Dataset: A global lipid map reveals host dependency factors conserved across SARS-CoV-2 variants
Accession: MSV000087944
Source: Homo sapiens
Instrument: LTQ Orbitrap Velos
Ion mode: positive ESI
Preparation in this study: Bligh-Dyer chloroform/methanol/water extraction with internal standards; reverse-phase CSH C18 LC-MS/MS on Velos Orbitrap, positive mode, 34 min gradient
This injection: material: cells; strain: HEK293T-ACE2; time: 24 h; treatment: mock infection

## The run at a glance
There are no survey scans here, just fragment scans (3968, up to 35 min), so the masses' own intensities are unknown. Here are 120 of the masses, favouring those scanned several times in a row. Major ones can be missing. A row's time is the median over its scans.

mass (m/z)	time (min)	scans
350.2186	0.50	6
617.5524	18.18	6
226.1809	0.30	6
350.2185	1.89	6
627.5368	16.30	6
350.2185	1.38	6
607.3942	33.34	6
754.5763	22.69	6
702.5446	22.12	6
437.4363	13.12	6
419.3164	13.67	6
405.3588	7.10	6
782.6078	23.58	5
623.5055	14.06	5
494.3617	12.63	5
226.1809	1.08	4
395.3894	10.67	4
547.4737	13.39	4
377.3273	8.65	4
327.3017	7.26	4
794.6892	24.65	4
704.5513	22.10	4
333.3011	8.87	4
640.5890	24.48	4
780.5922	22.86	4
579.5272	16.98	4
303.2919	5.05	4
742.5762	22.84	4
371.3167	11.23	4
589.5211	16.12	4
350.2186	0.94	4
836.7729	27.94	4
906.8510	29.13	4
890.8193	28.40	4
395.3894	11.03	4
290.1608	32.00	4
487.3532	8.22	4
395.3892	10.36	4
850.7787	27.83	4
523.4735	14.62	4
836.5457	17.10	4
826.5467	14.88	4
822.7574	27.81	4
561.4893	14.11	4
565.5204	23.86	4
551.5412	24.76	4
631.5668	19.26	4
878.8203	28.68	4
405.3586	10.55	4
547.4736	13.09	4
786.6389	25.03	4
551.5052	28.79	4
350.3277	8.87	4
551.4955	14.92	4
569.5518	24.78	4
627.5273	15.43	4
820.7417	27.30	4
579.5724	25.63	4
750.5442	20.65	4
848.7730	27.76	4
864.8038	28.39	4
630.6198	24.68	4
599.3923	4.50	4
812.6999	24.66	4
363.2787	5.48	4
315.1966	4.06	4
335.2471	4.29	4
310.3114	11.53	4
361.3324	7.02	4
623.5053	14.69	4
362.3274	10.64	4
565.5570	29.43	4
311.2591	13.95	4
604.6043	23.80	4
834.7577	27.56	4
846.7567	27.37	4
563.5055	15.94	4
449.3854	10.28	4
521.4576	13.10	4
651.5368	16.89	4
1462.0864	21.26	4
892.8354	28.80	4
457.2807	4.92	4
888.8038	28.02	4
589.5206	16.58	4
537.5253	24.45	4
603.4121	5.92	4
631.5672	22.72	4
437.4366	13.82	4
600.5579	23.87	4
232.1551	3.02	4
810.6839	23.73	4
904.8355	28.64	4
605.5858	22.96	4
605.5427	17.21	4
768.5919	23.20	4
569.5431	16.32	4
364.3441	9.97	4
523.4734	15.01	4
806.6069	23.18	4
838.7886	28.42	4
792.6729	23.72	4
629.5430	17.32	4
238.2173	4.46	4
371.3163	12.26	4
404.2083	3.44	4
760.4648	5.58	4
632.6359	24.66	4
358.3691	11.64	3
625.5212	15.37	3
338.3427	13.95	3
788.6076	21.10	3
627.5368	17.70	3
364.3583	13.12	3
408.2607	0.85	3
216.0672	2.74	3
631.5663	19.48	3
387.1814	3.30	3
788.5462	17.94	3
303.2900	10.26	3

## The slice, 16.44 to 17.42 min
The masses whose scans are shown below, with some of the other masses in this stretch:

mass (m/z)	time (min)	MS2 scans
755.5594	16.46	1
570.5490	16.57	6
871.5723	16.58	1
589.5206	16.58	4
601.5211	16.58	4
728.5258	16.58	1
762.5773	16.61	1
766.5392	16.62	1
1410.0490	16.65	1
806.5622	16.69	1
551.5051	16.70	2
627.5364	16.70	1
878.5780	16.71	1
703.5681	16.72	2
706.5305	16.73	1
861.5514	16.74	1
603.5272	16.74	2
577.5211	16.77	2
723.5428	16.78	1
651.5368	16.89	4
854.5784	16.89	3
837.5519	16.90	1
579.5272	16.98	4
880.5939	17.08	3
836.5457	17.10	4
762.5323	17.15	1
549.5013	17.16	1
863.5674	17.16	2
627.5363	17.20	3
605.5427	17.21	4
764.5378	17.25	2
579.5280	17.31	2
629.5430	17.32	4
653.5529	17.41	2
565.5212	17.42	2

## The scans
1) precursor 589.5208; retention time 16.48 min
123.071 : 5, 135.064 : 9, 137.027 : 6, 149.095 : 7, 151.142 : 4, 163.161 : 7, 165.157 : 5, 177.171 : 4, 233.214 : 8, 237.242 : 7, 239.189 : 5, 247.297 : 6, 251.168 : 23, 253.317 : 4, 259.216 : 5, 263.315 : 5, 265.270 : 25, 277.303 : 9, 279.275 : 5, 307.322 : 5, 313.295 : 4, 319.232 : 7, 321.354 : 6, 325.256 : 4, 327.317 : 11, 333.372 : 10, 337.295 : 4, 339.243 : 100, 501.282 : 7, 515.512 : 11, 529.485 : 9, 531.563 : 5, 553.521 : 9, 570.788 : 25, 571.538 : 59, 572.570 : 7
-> Ion formula C38H69O4+; adduct and structure open. This scan alone may not settle the call. Some main peaks are unassigned, so the spectrum may be mixed.

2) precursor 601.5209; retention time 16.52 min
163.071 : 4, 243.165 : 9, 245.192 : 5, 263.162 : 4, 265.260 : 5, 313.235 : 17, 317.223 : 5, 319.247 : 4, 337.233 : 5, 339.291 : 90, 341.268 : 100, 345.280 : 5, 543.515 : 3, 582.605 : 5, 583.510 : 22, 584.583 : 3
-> Neutral losses: H2O to 583.510. Best ion formula, uncertain: C39H69O4+.

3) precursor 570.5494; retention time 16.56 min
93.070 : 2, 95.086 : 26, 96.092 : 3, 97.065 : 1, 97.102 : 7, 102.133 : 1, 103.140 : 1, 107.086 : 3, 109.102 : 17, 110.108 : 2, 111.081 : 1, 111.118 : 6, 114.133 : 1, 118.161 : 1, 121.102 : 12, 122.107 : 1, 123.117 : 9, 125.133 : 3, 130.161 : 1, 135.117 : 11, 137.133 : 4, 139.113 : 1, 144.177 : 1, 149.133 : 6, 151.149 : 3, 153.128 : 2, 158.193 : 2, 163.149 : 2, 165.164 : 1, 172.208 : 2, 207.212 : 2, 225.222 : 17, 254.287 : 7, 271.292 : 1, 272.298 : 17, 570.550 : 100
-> Best ion formula, uncertain: C35H72NO4+. This scan alone may not settle the call.

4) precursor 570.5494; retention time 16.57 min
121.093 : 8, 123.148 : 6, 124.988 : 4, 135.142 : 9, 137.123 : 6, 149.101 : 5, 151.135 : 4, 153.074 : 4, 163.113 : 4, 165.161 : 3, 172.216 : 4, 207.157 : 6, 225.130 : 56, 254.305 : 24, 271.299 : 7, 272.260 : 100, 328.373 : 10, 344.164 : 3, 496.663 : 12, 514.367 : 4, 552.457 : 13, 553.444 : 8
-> Best ion formula, uncertain: C35H72NO4+. This scan alone may not settle the call.

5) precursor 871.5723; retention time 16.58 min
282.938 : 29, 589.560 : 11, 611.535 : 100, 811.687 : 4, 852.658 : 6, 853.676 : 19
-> Best ion formula, uncertain: C47H84O12P+.

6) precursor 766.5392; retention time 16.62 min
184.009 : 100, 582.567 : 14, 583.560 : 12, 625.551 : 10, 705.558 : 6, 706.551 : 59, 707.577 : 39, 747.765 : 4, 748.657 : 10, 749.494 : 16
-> Best ion formula, uncertain: C43H77NO8P+.

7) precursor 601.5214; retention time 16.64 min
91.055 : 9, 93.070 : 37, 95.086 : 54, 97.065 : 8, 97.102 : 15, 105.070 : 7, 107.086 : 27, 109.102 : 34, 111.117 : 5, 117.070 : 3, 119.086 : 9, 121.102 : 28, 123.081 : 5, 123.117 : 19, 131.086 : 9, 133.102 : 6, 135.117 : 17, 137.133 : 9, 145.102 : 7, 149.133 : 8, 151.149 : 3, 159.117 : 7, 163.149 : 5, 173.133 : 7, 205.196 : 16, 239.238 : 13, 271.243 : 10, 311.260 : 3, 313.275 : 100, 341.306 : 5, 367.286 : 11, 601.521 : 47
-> Best ion formula, uncertain: C39H69O4+.

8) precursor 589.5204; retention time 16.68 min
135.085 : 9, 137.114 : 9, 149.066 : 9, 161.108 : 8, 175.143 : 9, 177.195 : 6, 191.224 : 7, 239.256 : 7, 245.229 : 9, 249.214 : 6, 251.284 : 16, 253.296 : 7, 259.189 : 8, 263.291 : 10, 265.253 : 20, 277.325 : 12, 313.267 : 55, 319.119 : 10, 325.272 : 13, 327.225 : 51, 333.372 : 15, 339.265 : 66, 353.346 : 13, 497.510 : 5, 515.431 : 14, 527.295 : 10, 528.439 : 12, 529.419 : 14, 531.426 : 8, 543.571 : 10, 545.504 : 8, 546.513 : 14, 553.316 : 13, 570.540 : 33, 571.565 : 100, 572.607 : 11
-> Best ion formula, uncertain: C38H69O4+. Some main peaks are unassigned, so the spectrum may be mixed.

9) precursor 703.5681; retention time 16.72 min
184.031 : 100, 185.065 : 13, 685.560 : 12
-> Neutral losses: H2O to 685.560. Best ion formula, uncertain: C47H75O4+.

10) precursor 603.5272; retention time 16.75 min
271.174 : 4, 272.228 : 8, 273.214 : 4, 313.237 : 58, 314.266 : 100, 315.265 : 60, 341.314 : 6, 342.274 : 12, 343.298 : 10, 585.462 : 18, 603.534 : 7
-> Best ion formula, uncertain: C39H69O4+. The selected precursor is its M+2 isotope peak.

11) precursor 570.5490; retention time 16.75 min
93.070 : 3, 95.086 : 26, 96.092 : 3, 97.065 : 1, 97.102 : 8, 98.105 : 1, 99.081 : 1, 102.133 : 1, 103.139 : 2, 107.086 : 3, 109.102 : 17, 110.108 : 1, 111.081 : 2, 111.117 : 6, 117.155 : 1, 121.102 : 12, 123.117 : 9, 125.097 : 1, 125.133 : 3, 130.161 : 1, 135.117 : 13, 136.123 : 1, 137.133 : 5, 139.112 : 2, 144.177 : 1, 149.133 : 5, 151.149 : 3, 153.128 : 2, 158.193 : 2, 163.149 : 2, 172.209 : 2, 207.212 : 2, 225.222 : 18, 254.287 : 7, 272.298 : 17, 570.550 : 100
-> Best ion formula, uncertain: C35H72NO4+. This scan alone may not settle the call.

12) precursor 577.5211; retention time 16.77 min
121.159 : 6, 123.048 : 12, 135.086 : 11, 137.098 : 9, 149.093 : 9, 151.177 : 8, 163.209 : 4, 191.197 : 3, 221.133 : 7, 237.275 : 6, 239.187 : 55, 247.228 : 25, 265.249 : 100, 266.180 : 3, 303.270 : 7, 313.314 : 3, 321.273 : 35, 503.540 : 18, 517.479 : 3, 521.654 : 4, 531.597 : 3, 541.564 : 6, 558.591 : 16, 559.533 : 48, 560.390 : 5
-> Best ion formula, uncertain: C37H69O4+. Some main peaks are unassigned, so the spectrum may be mixed.

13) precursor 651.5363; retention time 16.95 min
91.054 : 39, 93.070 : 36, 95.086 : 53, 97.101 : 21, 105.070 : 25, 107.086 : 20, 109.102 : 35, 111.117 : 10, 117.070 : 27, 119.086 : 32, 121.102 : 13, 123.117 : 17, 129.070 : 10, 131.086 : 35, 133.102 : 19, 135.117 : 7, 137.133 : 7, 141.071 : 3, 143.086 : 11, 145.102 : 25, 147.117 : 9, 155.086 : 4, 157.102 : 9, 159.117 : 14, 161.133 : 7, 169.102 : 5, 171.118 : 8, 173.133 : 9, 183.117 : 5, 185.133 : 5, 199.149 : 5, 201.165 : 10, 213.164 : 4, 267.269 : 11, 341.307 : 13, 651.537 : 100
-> Likely formula C43H72O5 ([M+H-H2O]+, ion C43H71O4+).

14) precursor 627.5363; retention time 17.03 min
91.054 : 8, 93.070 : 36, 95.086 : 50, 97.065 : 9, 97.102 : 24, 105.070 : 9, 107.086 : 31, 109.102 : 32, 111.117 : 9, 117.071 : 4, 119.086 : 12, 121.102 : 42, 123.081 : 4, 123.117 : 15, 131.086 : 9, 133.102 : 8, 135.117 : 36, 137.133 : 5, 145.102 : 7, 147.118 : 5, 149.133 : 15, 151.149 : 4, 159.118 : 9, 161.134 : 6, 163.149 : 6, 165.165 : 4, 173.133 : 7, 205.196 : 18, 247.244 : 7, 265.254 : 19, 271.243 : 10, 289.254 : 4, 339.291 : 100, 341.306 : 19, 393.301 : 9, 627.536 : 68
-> Likely formula C41H72O5 ([M+H-H2O]+, ion C41H71O4+). Class: Glycerolipids.

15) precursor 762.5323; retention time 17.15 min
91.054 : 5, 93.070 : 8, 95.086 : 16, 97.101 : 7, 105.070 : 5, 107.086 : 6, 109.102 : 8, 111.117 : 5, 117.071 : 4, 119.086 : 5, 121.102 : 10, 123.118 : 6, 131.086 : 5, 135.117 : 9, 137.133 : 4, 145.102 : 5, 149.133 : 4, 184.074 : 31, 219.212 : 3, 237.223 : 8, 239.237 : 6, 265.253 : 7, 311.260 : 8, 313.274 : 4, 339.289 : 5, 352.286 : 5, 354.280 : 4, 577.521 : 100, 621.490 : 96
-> Level 3: PS 34:1 | C40H76NO10P | [M+H]+.

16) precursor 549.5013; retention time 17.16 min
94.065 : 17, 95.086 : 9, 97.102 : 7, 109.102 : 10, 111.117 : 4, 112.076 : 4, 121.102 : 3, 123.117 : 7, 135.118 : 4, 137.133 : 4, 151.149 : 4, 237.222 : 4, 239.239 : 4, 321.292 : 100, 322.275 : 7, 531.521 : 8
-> By mass alone: 123.117 C9H15+, 109.102 C8H13+, 97.102 C7H13+, 95.086 C7H11+, 94.065 C6H8N+. Ranked ion formulas (unconfirmed): C34H65N2O3+, score 0.53. The first would be C34H64N2O3 as [M+H]+.

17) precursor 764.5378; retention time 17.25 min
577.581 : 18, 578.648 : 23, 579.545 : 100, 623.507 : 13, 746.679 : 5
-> Best ion formula, uncertain: C40H77NO10P+. The selected precursor is its M+2 isotope peak.

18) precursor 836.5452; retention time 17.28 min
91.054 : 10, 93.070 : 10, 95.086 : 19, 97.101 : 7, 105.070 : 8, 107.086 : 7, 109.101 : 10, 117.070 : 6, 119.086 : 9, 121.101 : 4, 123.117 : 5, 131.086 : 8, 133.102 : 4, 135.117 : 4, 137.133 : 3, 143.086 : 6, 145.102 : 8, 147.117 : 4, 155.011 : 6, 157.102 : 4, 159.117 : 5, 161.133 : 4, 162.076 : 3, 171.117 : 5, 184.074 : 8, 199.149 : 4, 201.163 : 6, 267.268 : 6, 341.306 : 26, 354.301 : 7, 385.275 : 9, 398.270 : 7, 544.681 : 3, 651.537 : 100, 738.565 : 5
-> [M+H]+ of PS 40:6, C46H78NO10P (rule-based lipid annotation). Sum composition; the individual chains are not resolved.

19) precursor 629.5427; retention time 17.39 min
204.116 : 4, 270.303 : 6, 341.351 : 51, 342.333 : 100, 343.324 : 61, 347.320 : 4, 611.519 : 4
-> Best ion formula, uncertain: C41H71O4+. The selected precursor is its M+2 isotope peak.

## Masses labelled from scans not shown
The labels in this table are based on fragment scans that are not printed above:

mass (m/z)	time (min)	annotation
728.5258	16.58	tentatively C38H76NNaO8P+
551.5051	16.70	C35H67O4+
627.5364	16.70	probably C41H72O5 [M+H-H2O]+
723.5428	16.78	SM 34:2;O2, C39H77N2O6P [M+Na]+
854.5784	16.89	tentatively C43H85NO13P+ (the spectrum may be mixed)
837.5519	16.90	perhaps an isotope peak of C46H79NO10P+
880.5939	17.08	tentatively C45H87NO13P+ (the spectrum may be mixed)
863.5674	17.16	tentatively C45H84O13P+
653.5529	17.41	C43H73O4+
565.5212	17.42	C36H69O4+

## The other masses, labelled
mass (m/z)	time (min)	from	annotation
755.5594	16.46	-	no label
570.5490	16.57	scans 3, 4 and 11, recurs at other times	tentatively C35H72NO4+ (perhaps background, or a peak's tail)
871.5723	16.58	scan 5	tentatively C47H84O12P+
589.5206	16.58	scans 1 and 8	probably C38H69O4+ (the spectrum may be mixed)
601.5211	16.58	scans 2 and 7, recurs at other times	tentatively C39H69O4+ (perhaps background, or a peak's tail)
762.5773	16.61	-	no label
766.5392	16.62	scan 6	tentatively C43H77NO8P+
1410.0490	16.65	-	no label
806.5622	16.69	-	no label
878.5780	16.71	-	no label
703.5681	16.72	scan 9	tentatively C47H75O4+
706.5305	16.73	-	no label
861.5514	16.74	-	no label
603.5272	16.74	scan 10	perhaps an isotope peak of C39H69O4+
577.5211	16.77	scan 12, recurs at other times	tentatively C37H69O4+ (the spectrum may be mixed) (perhaps background, or a peak's tail)
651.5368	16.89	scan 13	probably C43H72O5 [M+H-H2O]+
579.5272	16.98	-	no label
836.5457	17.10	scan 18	PS 40:6, C46H78NO10P [M+H]+
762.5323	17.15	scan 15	PS 34:1, C40H76NO10P [M+H]+
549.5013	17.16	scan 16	no label
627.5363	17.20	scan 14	probably C41H72O5 [M+H-H2O]+
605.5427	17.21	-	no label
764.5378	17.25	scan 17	perhaps an isotope peak of C40H77NO10P+
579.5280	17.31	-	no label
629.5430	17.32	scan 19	perhaps an isotope peak of C41H71O4+